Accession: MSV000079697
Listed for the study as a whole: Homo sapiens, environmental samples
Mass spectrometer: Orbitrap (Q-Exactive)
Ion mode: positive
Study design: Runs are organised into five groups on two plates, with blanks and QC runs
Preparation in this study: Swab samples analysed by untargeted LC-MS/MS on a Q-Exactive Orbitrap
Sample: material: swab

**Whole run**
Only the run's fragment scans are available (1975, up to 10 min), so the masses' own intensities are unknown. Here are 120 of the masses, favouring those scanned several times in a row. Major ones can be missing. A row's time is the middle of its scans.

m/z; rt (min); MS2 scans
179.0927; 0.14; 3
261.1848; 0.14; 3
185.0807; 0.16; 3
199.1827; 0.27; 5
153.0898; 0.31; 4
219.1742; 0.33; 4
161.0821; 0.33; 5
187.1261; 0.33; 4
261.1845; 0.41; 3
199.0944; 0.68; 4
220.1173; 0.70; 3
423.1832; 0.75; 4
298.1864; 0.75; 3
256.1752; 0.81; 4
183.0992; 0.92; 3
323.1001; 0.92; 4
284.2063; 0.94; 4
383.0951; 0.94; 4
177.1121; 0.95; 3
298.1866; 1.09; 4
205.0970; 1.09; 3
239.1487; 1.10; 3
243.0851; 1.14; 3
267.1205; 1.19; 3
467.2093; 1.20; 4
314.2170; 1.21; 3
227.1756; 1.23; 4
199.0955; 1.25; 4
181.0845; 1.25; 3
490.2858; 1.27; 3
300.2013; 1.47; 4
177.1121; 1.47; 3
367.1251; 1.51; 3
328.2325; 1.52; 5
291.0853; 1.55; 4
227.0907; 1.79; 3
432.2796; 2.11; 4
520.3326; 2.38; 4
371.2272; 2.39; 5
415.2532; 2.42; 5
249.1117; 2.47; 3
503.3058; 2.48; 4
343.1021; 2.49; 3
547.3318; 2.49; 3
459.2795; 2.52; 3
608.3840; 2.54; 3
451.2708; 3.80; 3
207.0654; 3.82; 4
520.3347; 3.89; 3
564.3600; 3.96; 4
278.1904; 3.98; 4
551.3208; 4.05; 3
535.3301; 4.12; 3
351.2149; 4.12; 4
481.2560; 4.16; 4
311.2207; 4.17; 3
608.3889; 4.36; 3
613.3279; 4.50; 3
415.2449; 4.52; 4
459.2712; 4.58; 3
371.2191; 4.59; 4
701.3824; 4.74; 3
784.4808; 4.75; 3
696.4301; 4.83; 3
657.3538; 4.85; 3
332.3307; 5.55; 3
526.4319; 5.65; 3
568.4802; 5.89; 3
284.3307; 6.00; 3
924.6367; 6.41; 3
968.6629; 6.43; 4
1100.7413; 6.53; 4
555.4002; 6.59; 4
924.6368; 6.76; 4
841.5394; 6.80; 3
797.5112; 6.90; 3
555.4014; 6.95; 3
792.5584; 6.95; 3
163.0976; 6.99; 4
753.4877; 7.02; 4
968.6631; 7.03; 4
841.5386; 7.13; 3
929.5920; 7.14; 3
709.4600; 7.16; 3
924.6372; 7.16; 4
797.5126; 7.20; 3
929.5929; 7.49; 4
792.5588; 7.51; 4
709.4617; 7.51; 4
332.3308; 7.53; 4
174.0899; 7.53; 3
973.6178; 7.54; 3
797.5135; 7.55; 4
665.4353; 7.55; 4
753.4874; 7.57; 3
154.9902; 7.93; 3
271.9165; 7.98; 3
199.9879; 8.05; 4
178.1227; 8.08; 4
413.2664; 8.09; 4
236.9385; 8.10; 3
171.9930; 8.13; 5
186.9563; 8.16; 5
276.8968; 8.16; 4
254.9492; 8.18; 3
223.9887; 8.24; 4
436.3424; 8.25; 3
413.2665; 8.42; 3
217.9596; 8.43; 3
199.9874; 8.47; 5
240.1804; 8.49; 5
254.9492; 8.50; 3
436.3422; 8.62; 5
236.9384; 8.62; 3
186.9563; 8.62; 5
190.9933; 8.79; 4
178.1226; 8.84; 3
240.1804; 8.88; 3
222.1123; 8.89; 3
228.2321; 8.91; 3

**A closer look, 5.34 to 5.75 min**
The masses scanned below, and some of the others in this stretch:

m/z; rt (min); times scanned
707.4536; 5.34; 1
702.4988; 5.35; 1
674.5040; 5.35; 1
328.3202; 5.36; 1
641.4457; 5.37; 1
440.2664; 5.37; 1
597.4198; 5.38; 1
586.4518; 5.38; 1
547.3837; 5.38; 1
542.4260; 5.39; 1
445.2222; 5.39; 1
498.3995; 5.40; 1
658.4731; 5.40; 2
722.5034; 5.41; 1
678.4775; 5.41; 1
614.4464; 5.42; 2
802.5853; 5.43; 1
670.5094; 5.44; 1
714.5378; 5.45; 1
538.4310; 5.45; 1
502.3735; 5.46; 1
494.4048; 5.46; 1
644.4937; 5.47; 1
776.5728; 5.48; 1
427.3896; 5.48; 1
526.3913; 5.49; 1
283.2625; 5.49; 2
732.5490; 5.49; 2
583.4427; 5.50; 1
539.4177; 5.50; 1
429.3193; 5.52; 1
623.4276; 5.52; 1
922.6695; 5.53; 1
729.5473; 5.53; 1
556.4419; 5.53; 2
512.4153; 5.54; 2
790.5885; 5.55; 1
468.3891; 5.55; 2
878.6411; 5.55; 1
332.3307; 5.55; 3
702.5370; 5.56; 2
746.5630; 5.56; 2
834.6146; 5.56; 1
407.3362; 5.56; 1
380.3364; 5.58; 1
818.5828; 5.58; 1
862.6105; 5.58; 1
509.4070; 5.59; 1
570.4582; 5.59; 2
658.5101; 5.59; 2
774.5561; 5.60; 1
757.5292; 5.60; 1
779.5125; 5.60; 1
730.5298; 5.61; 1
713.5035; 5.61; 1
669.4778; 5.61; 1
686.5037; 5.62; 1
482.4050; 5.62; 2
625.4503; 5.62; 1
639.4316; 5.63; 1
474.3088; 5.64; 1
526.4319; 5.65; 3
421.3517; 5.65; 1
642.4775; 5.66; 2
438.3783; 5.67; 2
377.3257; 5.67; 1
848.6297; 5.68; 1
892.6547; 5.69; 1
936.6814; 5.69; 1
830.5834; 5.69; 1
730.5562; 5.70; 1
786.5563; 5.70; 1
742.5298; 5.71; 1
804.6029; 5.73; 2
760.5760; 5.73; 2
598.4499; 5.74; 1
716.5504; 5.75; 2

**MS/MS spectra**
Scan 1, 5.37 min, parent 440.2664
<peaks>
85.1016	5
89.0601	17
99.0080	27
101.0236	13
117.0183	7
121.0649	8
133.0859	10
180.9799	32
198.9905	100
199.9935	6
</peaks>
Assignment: Ion C20H42NO7S+, likely [M+NH4]+ of C20H38O7S; structure open. Class: Fatty Acyls.
Candidates for C20H38O7S [M+NH4]+, with the chance of each: Docusate, CCCCC(CC)COC(=O)CC(C(=O)OCC(CC)CCCC)S(=O)(=O)O 0.07 | 4-(5,8-diethyldodecan-6-yloxy)-4-oxo-3-sulfobutanoic acid, CCCCC(CC)CC(OC(=O)C(CC(=O)O)S(=O)(=O)O)C(CC)CCCC 0.03 | CCCCCC(C)(C)OC(=O)CC(C(=O)OC(C)(C)CCCCC)S(=O)(=O)O 0.03 | something else 0.87

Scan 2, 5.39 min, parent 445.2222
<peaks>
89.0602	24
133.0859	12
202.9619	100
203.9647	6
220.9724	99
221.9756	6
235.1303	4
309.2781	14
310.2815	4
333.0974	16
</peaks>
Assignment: Comes out with scan 1, and the two masses fit one molecule, C20H38O7S, as [M+NH4]+ there and [M+Na]+ here. Likely Docusate, CCCCC(CC)COC(=O)CC(C(=O)OCC(CC)CCCC)S(=O)(=O)O (C20H38O7S, [M+Na]+). Class: Fatty Acyls.
Candidates for C20H38O7S [M+Na]+, with the chance of each: Docusate, CCCCC(CC)COC(=O)CC(C(=O)OCC(CC)CCCC)S(=O)(=O)O 0.72 | 1,4-dioctoxy-1,4-dioxobutane-2-sulfonic acid, CCCCCCCCOC(=O)CC(C(=O)OCCCCCCCC)S(=O)(=O)O 0.06 | something else 0.22

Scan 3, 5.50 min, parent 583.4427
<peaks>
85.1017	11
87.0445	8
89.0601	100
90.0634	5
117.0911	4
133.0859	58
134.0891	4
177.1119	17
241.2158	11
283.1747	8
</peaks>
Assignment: [M+H]+ of C30H62O10: Polidocanol, CCCCCCCCCCCCOCCOCCOCCOCCOCCOCCOCCOCCOCCO, or an isomer much like it. Class: Organooxygen compounds.

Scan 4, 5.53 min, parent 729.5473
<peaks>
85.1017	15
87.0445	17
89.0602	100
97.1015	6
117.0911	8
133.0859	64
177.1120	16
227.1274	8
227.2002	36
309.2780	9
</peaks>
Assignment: Best ion formula, uncertain: C36H77N2O12+. Another ion of the same compound would help confirm this.

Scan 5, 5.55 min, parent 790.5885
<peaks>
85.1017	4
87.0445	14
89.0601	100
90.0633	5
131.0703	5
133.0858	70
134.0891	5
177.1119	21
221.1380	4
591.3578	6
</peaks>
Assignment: Ion C39H84NO14+, likely [M+NH4]+ of C39H80O14; structure open.

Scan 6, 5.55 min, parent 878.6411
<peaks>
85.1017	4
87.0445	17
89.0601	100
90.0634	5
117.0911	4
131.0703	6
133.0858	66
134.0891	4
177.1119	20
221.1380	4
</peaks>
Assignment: Best ion formula, uncertain: C43H92NO16+.
Candidates for C43H88O16 [M+NH4]+, with the chance of each: CCCCCCCCCCCCCOCCOCCOCCOCCOCCOCCOCCOCCOCCOCCOCCOCCOCCOCCOCCO 0.34 | something else 0.66

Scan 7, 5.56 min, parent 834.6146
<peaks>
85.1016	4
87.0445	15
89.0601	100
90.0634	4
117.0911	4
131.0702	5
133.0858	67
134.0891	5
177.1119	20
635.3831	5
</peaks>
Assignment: [M+NH4]+ of C41H84O15; a weak lead is CCCCCCCCCCCCCOCCOCCOCCOCCOCCOCCOCCOCCOCCOCCOCCOCCOCCOCCO or something close to it. Class: Organooxygen compounds.
Candidates for C41H84O15 [M+NH4]+, with the chance of each: CCCCCCCCCCCCCOCCOCCOCCOCCOCCOCCOCCOCCOCCOCCOCCOCCOCCOCCO 0.37 | CC(C)CCCCCCCCCCOCCOCCOCCOCCOCCOCCOCCOCCOCCOCCOCCOCCOCCOCCO 0.05 | something else 0.58

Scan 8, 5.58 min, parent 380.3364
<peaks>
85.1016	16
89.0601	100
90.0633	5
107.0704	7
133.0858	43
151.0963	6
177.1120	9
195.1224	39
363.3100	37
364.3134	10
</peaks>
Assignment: Likely 3,6,9,12-Tetraoxatetracosan-1-ol, CCCCCCCCCCCCOCCOCCOCCOCCO or a close isomer (C20H42O5, [M+NH4]+). Class: Organooxygen compounds.

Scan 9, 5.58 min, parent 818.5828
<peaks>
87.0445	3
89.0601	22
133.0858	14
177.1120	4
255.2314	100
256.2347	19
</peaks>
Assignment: Likely CCCCCCCCCCCCCC(=O)OCCOCCOCCOCCOCCOCCOCCOCCOCCOCCOCCOCCOCCO or a close isomer (C40H80O15, [M+NH4]+). Class: Fatty Acyls.

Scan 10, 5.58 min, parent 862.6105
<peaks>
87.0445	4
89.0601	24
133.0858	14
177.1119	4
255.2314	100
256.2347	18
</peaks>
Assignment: Likely CCCCCCCCCCCCCC(=O)OCCOCCOCCOCCOCCOCCOCCOCCOCCOCCOCCOCCOCCOCCO or a close isomer (C42H84O16, [M+NH4]+). Class: Fatty Acyls.

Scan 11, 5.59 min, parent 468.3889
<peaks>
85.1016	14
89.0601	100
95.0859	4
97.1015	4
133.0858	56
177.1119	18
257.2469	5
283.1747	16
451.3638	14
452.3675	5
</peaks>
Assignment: Ion C24H54NO7+, likely [M+NH4]+ of C24H50O7; structure open.
Candidates for C24H50O7 [M+NH4]+, with the chance of each: Hexaethylene glycol monododecyl ether, CCCCCCCCCCCCOCCOCCOCCOCCOCCOCCO 0.38 | CCCCCCCCCCC(C)OCCOCCOCCOCCOCCOCCO (in silico) 0.05 | something else 0.57

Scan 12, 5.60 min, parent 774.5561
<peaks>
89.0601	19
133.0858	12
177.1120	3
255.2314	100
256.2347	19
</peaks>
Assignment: Assigned product ions: 255.2314 C16H31O2+, 89.0601 C4H9O2+. Likely CCCCCCCCCCCCCC(=O)OCCOCCOCCOCCOCCOCCOCCOCCOCCOCCOCCOCCO or a close isomer (C38H76O14, [M+NH4]+).

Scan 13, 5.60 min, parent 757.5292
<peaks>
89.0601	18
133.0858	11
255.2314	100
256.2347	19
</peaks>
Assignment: Elutes with scan 12, and together they fit one molecule, C38H76O14, as [M+NH4]+ there and [M+H]+ here. Assigned product ions: 255.2314 C16H31O2+, 89.0601 C4H9O2+. Likely CCCCCCCCCCCCCC(=O)OCCOCCOCCOCCOCCOCCOCCOCCOCCOCCOCCOCCO or a close isomer (C38H76O14, [M+H]+).

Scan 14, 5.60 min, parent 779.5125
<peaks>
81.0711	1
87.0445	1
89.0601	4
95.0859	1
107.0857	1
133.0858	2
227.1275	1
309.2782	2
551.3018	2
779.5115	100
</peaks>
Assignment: Comes out with scan 12, and together they fit one molecule, C38H76O14, as [M+NH4]+ there and [M+Na]+ here. [M+Na]+ of C38H76O14; a weak lead is CCCCCCCCCCCCCC(=O)OCCOCCOCCOCCOCCOCCOCCOCCOCCOCCOCCOCCO or something close to it. Another ion of the same compound would help confirm this.

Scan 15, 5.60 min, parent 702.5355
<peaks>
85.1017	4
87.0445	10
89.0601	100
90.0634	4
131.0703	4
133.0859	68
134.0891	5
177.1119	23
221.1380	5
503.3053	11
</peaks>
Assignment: Peaks explained: 503.3053 C22H47O12+, 221.1380 C10H21O5+, 89.0601 C4H9O2+, 87.0445 C4H7O2+. Best ion formula, uncertain: C35H76NO12+.
Candidates for C35H72O12 [M+NH4]+, with the chance of each: CCCCCCCCCCCCCOCCOCCOCCOCCOCCOCCOCCOCCOCCOCCOCCO 0.41 | something else 0.59

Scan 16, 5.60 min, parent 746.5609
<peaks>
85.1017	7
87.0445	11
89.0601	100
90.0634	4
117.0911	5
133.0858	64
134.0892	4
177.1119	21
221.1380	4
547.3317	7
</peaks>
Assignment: Assigned ions: 547.3317 C24H51O13+, 221.1380 C10H21O5+, 117.0911 C6H13O2+, 89.0601 C4H9O2+, 87.0445 C4H7O2+, 85.1017 C6H13+. Best ion formula, uncertain: C37H80NO13+. Class: Organooxygen compounds.
Candidates for C37H76O13 [M+NH4]+, with the chance of each: CCCCCCCCCCCCCOCCOCCOCCOCCOCCOCCOCCOCCOCCOCCOCCOCCO 0.16 | CCCCCCCCCCCC(C)OCCOCCOCCOCCOCCOCCOCCOCCOCCOCCOCCOCCO (in silico) 0.06 | something else 0.78

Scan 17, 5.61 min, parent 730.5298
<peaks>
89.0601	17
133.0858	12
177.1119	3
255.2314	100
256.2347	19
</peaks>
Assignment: Peaks explained: 255.2314 C16H31O2+, 89.0601 C4H9O2+. Likely CCCCCCCCCCCCCC(=O)OCCOCCOCCOCCOCCOCCOCCOCCOCCOCCOCCO or a close isomer (C36H72O13, [M+NH4]+). Class: Fatty Acyls.

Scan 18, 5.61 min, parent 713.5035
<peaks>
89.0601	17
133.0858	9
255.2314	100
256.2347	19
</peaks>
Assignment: Comes out with scan 17, and together they fit one molecule, C36H72O13, as [M+NH4]+ there and [M+H]+ here. Assigned product ions: 255.2314 C16H31O2+, 89.0601 C4H9O2+. Likely CCCCCCCCCCCCCC(=O)OCCOCCOCCOCCOCCOCCOCCOCCOCCOCCOCCO or a close isomer (C36H72O13, [M+H]+).

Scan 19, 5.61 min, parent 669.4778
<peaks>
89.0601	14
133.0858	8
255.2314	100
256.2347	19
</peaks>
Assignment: Best ion formula, uncertain: C34H69O12+. Another ion of the same compound would help confirm this.

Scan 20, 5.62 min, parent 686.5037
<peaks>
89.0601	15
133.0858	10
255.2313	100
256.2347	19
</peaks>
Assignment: Peaks explained: 255.2313 C16H31O2+, 89.0601 C4H9O2+. [M+NH4]+ of C34H68O12; a weak lead is CCCCCCCCCCCCCC(=O)OCCOCCOCCOCCOCCOCCOCCOCCOCCOCCO or something close to it. Class: Fatty Acyls.

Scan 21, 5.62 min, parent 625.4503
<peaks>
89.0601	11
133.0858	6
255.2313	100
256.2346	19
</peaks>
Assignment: Likely CCCCCCCCCCCCCC(=O)OCCOCCOCCOCCOCCOCCOCCOCCOCCO or a close isomer (C32H64O11, [M+H]+).

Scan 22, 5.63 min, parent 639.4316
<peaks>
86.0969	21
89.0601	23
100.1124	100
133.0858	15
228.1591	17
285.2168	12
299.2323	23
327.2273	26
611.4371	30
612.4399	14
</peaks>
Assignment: Ion C33H59N4O8+, likely [M+H]+ of C33H58N4O8; structure open. Class: Peptidomimetics.

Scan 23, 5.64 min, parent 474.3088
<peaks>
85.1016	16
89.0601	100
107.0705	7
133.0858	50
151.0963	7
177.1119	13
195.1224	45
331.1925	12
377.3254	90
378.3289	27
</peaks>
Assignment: Fragment formulas: 377.3254 C21H45O5+, 195.1224 C8H19O5+, 89.0601 C4H9O2+, 85.1016 C6H13+. [M+NH4]+ of C21H44O8S; a weak lead is CCCCCCCCCCCCCOCCOCCOCCOCCOS(=O)(=O)O or something close to it. Class: Organic sulfuric acids and derivatives.

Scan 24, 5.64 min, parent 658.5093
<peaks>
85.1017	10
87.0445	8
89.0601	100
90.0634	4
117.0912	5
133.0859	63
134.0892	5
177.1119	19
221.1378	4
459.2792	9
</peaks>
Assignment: [M+NH4]+ of C33H68O11; a weak lead is C13-Alcohol-10-ethoxylate, CCCCCCCCCCCCCOCCOCCOCCOCCOCCOCCOCCOCCOCCOCCO or something close to it.
Candidates for C33H68O11 [M+NH4]+, with the chance of each: C13-Alcohol-10-ethoxylate, CCCCCCCCCCCCCOCCOCCOCCOCCOCCOCCOCCOCCOCCOCCO 0.41 | CC(C)CCCCCCCCCCOCCOCCOCCOCCOCCOCCOCCOCCOCCOCCO 0.05 | something else 0.54

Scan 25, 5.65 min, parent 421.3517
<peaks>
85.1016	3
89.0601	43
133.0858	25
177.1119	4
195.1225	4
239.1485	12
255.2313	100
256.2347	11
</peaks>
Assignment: Assigned ions: 239.1485 C10H23O6+, 195.1225 C8H19O5+. Ion C23H49O6+, likely [M+H]+ of C23H48O6; structure open. Much of the strong signal is not assigned to this ion.

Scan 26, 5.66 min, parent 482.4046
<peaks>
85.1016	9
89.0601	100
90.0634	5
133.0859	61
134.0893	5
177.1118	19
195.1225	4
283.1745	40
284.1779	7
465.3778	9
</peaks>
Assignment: Ion C25H56NO7+, likely [M+NH4]+ of C25H52O7; structure open. Class: Organooxygen compounds.
Candidates for C25H52O7 [M+NH4]+, with the chance of each: CCCCCCCCCCCCCOCCOCCOCCOCCOCCOCCO 0.27 | CCCCCCCCCCCC(C)OCCOCCOCCOCCOCCOCCO (in silico) 0.08 | something else 0.65

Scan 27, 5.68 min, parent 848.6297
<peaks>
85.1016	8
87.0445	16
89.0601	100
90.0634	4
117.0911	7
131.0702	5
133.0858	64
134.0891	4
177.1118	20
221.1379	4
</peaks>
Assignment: Ion C42H90NO15+, likely [M+NH4]+ of C42H86O15; structure open. Class: Organooxygen compounds.
Candidates for C42H86O15 [M+NH4]+, with the chance of each: CCCCCCCCCCCCCCOCCOCCOCCOCCOCCOCCOCCOCCOCCOCCOCCOCCOCCOCCO 0.47 | something else 0.53

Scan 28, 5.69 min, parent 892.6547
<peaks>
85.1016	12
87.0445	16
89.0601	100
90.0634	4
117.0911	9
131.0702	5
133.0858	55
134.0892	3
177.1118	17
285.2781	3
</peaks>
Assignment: Assigned product ions: 89.0601 C4H9O2+, 87.0445 C4H7O2+. [M+NH4]+ of C44H90O16; a weak lead is CCCCCCCCCCCCCCOCCOCCOCCOCCOCCOCCOCCOCCOCCOCCOCCOCCOCCOCCOCCO or something close to it.
Candidates for C44H90O16 [M+NH4]+, with the chance of each: CCCCCCCCCCCCCCOCCOCCOCCOCCOCCOCCOCCOCCOCCOCCOCCOCCOCCOCCOCCO 0.33 | something else 0.67

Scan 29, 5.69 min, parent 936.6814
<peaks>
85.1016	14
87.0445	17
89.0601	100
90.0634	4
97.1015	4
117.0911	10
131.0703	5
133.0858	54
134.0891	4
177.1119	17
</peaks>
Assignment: Assigned ions: 117.0911 C6H13O2+, 89.0601 C4H9O2+, 87.0445 C4H7O2+, 85.1016 C6H13+. [M+NH4]+ of C46H94O17; a weak lead is CCCCCCCCCCCCCCOCCOCCOCCOCCOCCOCCOCCOCCOCCOCCOCCOCCOCCOCCOCCOCCO or something close to it. Class: Organooxygen compounds.
Candidates for C46H94O17 [M+NH4]+, with the chance of each: CCCCCCCCCCCCCCOCCOCCOCCOCCOCCOCCOCCOCCOCCOCCOCCOCCOCCOCCOCCOCCO 0.41 | something else 0.59

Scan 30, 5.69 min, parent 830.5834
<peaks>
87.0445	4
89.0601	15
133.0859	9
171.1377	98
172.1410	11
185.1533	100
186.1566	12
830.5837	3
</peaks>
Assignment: Assigned ions: 185.1533 C11H21O2+, 171.1377 C10H19O2+, 89.0601 C4H9O2+. [M+NH4]+ of C41H80O15; a weak lead is CCCCCCCCC(=O)OCCOCCOCCOCCOCCOCCOCCOCCOCCOCCOCCOCCOC(=O)CCCCCCC or something close to it.
Candidates for C41H80O15 [M+NH4]+, with the chance of each: CCCCCCCCC(=O)OCCOCCOCCOCCOCCOCCOCCOCCOCCOCCOCCOCCOC(=O)CCCCCCC 0.15 | CCCCCCCCC(=O)OCCOCCOCCOCCOCCOCCOCCOCCOCCOCCOCCOCCOC(=O)C(CC)CCCC 0.09 | something else 0.76

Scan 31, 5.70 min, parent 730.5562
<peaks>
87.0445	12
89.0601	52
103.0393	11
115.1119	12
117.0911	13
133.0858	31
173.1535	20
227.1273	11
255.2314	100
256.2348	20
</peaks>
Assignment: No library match. No formula scored well. Fragments with one fitting formula: 117.0911 C6H13O2+, 115.1119 C7H15O+, 103.0393 C4H7O3+, 89.0601 C4H9O2+, 87.0445 C4H7O2+.

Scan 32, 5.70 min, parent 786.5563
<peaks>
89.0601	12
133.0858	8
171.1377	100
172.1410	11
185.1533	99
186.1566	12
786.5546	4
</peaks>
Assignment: Assigned ions: 185.1533 C11H21O2+, 171.1377 C10H19O2+, 89.0601 C4H9O2+. Likely CCCCCCCCC(=O)OCCOCCOCCOCCOCCOCCOCCOCCOCCOCCOCCOC(=O)CCCCCCC (C39H76O14, [M+NH4]+).
Candidates for C39H76O14 [M+NH4]+, with the chance of each: CCCCCCCCC(=O)OCCOCCOCCOCCOCCOCCOCCOCCOCCOCCOCCOC(=O)CCCCCCC 0.76 | CCCCCCCCC(=O)OCCOCCOCCOCCOCCOCCOCCOCCOCCOCCOCCOC(=O)C(CC)CCCC 0.05 | something else 0.19

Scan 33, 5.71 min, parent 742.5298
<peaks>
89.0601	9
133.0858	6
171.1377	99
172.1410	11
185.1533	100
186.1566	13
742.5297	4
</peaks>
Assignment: Likely CCCCCCCCC(=O)OCCOCCOCCOCCOCCOCCOCCOCCOCCOCCOC(=O)CCCCCCC (C37H72O13, [M+NH4]+). Class: Glycerolipids.
Candidates for C37H72O13 [M+NH4]+, with the chance of each: CCCCCCCCC(=O)OCCOCCOCCOCCOCCOCCOCCOCCOCCOCCOC(=O)CCCCCCC 0.72 | CCCCCCCCC(=O)OCCOCCOCCOCCOCCOCCOCCOCCOCCOCCOC(=O)C(CC)CCCC 0.04 | something else 0.24

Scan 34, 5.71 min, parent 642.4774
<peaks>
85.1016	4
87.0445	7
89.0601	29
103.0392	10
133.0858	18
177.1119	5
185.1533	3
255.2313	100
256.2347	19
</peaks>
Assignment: Appears at about the same time as scan 21, and together they fit one molecule, C32H64O11, as [M+H]+ there and [M+NH4]+ here. [M+NH4]+ of C32H64O11; a weak lead is CCCCCCCCCCCCCC(=O)OCCOCCOCCOCCOCCOCCOCCOCCOCCO or something close to it. Class: Fatty Acyls.

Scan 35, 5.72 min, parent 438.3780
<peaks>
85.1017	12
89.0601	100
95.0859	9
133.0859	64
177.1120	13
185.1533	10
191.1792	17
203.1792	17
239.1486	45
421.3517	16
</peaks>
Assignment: Elutes with scan 25, and the two masses fit one molecule, C23H48O6, as [M+H]+ there and [M+NH4]+ here. So this ion is probably C23H52NO6+.
Candidates for C23H48O6 [M+NH4]+, with the chance of each: 2-[2-[2-[2-(2-tridecoxyethoxy)ethoxy]ethoxy]ethoxy]ethanol, CCCCCCCCCCCCCOCCOCCOCCOCCOCCO 0.38 | something else 0.62

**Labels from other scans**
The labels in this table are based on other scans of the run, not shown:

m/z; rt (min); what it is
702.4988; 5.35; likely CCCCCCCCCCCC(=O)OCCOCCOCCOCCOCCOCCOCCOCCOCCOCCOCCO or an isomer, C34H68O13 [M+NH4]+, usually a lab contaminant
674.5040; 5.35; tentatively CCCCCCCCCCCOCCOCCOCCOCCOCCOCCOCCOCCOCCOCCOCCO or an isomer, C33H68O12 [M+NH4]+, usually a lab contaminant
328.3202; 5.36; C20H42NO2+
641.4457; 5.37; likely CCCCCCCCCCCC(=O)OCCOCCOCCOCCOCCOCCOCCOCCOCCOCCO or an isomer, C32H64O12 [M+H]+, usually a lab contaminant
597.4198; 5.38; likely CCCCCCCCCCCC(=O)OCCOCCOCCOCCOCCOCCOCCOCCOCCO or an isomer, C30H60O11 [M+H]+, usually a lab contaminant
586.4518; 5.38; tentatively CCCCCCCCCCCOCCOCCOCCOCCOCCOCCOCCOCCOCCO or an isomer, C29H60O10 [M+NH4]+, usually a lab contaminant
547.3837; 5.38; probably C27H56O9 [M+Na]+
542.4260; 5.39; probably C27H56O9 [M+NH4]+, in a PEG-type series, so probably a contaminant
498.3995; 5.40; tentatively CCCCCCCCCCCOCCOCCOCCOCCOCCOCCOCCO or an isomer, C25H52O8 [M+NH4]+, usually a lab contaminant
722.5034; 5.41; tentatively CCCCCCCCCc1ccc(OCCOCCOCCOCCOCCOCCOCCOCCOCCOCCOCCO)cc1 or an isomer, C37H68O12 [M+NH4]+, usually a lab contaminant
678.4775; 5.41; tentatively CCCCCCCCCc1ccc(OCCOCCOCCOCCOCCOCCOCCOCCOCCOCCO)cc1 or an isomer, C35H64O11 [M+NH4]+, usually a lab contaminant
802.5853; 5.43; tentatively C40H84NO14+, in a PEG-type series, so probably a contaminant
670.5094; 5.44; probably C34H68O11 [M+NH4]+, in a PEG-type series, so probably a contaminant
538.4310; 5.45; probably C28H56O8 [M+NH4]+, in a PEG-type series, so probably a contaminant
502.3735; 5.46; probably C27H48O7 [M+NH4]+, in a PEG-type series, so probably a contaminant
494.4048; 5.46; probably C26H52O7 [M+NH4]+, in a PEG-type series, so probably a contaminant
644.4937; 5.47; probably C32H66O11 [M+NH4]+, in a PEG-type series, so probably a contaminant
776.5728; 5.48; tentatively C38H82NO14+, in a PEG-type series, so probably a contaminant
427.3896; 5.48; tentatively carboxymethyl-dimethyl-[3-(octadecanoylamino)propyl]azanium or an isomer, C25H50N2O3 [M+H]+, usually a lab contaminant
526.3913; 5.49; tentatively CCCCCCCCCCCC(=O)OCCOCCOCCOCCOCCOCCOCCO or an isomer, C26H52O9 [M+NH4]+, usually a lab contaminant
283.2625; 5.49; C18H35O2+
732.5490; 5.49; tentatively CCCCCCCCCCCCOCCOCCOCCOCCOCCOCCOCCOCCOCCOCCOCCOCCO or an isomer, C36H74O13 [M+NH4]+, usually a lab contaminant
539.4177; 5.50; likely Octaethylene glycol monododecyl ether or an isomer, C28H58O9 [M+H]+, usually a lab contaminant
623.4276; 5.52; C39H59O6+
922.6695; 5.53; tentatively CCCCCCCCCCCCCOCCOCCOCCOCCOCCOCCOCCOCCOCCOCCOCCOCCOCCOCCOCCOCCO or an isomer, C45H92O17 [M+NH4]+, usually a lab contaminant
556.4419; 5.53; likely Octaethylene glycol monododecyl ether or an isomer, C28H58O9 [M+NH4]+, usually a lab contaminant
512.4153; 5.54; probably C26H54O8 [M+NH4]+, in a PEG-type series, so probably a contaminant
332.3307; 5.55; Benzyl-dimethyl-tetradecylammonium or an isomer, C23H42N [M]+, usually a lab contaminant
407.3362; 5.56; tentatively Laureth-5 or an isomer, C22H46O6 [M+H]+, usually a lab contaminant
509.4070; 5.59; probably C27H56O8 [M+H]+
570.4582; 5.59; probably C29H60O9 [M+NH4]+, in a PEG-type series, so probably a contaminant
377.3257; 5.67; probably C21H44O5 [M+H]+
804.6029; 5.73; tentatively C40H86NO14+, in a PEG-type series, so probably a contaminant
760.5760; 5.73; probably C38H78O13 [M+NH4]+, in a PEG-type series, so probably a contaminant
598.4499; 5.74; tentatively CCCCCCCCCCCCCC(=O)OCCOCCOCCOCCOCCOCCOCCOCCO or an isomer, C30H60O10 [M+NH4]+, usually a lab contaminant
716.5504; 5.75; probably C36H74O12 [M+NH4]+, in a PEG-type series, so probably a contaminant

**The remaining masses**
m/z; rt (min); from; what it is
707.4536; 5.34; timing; probably [M+Na]+ of the molecule that gives 702.4988 (C34H68O13), usually a lab contaminant
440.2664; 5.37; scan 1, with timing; probably [M+NH4]+ of the molecule that gives 445.2222 (likely Docusate), usually a lab contaminant
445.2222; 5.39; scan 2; likely Docusate, C20H38O7S [M+Na]+, usually a lab contaminant
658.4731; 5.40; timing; probably [M+NH4]+ of the molecule that gives 641.4457 (C32H64O12), usually a lab contaminant
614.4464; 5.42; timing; probably [M+NH4]+ of the molecule that gives 597.4198 (likely CCCCCCCCCCCC(=O)OCCOCCOCCOCCOCCOCCOCCOCCOCCO or an isomer), usually a lab contaminant
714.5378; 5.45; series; probably a PEG-type polymer or detergent, one of a series with steps of C2H4O
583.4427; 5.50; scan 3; Polidocanol or an isomer, C30H62O10 [M+H]+, usually a lab contaminant
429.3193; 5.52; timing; probably [M+Na]+ of the molecule that gives 407.3362 (tentatively Laureth-5 or an isomer), usually a lab contaminant
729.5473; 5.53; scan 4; tentatively C36H77N2O12+
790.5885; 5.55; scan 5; probably C39H80O14 [M+NH4]+
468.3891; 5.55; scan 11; probably C24H50O7 [M+NH4]+, in a PEG-type series, so probably a contaminant
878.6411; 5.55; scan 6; tentatively C43H92NO16+
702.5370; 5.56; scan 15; tentatively C35H76NO12+
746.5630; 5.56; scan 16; tentatively C37H80NO13+
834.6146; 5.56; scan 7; tentatively CCCCCCCCCCCCCOCCOCCOCCOCCOCCOCCOCCOCCOCCOCCOCCOCCOCCOCCO or an isomer, C41H84O15 [M+NH4]+, usually a lab contaminant
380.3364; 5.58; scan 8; likely 3,6,9,12-Tetraoxatetracosan-1-ol or an isomer, C20H42O5 [M+NH4]+, usually a lab contaminant
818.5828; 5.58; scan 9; likely CCCCCCCCCCCCCC(=O)OCCOCCOCCOCCOCCOCCOCCOCCOCCOCCOCCOCCOCCO or an isomer, C40H80O15 [M+NH4]+, usually a lab contaminant
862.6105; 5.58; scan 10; likely CCCCCCCCCCCCCC(=O)OCCOCCOCCOCCOCCOCCOCCOCCOCCOCCOCCOCCOCCOCCO or an isomer, C42H84O16 [M+NH4]+, usually a lab contaminant
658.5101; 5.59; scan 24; tentatively C13-Alcohol-10-ethoxylate or an isomer, C33H68O11 [M+NH4]+, usually a lab contaminant
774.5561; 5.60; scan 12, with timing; probably [M+NH4]+ of the molecule that gives 757.5292 (C38H76O14), usually a lab contaminant
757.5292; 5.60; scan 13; likely CCCCCCCCCCCCCC(=O)OCCOCCOCCOCCOCCOCCOCCOCCOCCOCCOCCOCCO or an isomer, C38H76O14 [M+H]+, usually a lab contaminant
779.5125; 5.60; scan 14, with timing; probably [M+Na]+ of the molecule that gives 757.5292 (C38H76O14), usually a lab contaminant
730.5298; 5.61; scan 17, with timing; probably [M+NH4]+ of the molecule that gives 713.5035 (C36H72O13), usually a lab contaminant
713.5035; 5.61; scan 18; likely CCCCCCCCCCCCCC(=O)OCCOCCOCCOCCOCCOCCOCCOCCOCCOCCOCCO or an isomer, C36H72O13 [M+H]+, usually a lab contaminant
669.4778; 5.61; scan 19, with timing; probably [M+H]+ of the molecule that gives 686.5037 (C34H68O12), usually a lab contaminant
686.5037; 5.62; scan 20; tentatively CCCCCCCCCCCCCC(=O)OCCOCCOCCOCCOCCOCCOCCOCCOCCOCCO or an isomer, C34H68O12 [M+NH4]+, usually a lab contaminant
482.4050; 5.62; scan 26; probably C25H52O7 [M+NH4]+, in a PEG-type series, so probably a contaminant
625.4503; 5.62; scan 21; likely CCCCCCCCCCCCCC(=O)OCCOCCOCCOCCOCCOCCOCCOCCOCCO or an isomer, C32H64O11 [M+H]+, usually a lab contaminant
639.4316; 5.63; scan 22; probably C33H58N4O8 [M+H]+
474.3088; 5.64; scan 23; tentatively CCCCCCCCCCCCCOCCOCCOCCOCCOS(=O)(=O)O or an isomer, C21H44O8S [M+NH4]+, usually a lab contaminant
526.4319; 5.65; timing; probably [M+NH4]+ of the molecule that gives 509.4070 (C27H56O8)
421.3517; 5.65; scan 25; probably C23H48O6 [M+H]+ (the spectrum may be mixed)
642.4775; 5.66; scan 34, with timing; probably [M+NH4]+ of the molecule that gives 625.4503 (C32H64O11), usually a lab contaminant
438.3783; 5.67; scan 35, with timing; probably [M+NH4]+ of the molecule that gives 421.3517 (C23H48O6)
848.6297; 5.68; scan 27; probably C42H86O15 [M+NH4]+, in a PEG-type series, so probably a contaminant
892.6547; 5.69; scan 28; tentatively CCCCCCCCCCCCCCOCCOCCOCCOCCOCCOCCOCCOCCOCCOCCOCCOCCOCCOCCOCCO or an isomer, C44H90O16 [M+NH4]+, usually a lab contaminant
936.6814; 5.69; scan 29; tentatively CCCCCCCCCCCCCCOCCOCCOCCOCCOCCOCCOCCOCCOCCOCCOCCOCCOCCOCCOCCOCCO or an isomer, C46H94O17 [M+NH4]+, usually a lab contaminant
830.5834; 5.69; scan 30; tentatively CCCCCCCCC(=O)OCCOCCOCCOCCOCCOCCOCCOCCOCCOCCOCCOCCOC(=O)CCCCCCC or an isomer, C41H80O15 [M+NH4]+, usually a lab contaminant
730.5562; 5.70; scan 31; unknown
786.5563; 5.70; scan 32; likely CCCCCCCCC(=O)OCCOCCOCCOCCOCCOCCOCCOCCOCCOCCOCCOC(=O)CCCCCCC, C39H76O14 [M+NH4]+, usually a lab contaminant
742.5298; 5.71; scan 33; likely CCCCCCCCC(=O)OCCOCCOCCOCCOCCOCCOCCOCCOCCOCCOC(=O)CCCCCCC, C37H72O13 [M+NH4]+, usually a lab contaminant

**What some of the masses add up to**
- At 5.35 min, 2 masses probably come from one molecule, likely CCCCCCCCCCCC(=O)OCCOCCOCCOCCOCCOCCOCCOCCOCCOCCOCCO or an isomer (C34H68O13), usually a lab contaminant: 702.4988 [M+NH4]+ and 707.4536 [M+Na]+.
- At 5.37 min, 2 masses probably come from one molecule, likely CCCCCCCCCCCC(=O)OCCOCCOCCOCCOCCOCCOCCOCCOCCOCCO or an isomer (C32H64O12), usually a lab contaminant: 641.4457 [M+H]+ and 658.4731 [M+NH4]+.
- At 5.38 min, 2 masses probably come from one molecule, likely CCCCCCCCCCCC(=O)OCCOCCOCCOCCOCCOCCOCCOCCOCCO or an isomer (C30H60O11), usually a lab contaminant: 597.4198 [M+H]+ and 614.4464 [M+NH4]+.
- At 5.39 min, 2 masses probably come from one molecule, likely Docusate (C20H38O7S), usually a lab contaminant: 445.2222 [M+Na]+ and 440.2664 [M+NH4]+.
- At 5.56 min, 2 masses probably come from one molecule, tentatively Laureth-5 or an isomer (C22H46O6), usually a lab contaminant: 407.3362 [M+H]+ and 429.3193 [M+Na]+.
- At 5.59 min, 2 masses probably come from one molecule, C27H56O8: 509.4070 [M+H]+ and 526.4319 [M+NH4]+.
- At 5.60 min, 3 masses probably come from one molecule, likely CCCCCCCCCCCCCC(=O)OCCOCCOCCOCCOCCOCCOCCOCCOCCOCCOCCOCCO or an isomer (C38H76O14), usually a lab contaminant: 757.5292 [M+H]+, 779.5125 [M+Na]+ and 774.5561 [M+NH4]+.
- At 5.61 min, 2 masses probably come from one molecule, likely CCCCCCCCCCCCCC(=O)OCCOCCOCCOCCOCCOCCOCCOCCOCCOCCOCCO or an isomer (C36H72O13), usually a lab contaminant: 713.5035 [M+H]+ and 730.5298 [M+NH4]+.
- At 5.62 min, 2 masses probably come from one molecule, tentatively CCCCCCCCCCCCCC(=O)OCCOCCOCCOCCOCCOCCOCCOCCOCCOCCO or an isomer (C34H68O12), usually a lab contaminant: 686.5037 [M+NH4]+ and 669.4778 [M+H]+.
- At 5.62 min, 2 masses probably come from one molecule, likely CCCCCCCCCCCCCC(=O)OCCOCCOCCOCCOCCOCCOCCOCCOCCO or an isomer (C32H64O11), usually a lab contaminant: 625.4503 [M+H]+ and 642.4775 [M+NH4]+.
- At 5.65 min, 2 masses probably come from one molecule, C23H48O6: 421.3517 [M+H]+ and 438.3783 [M+NH4]+.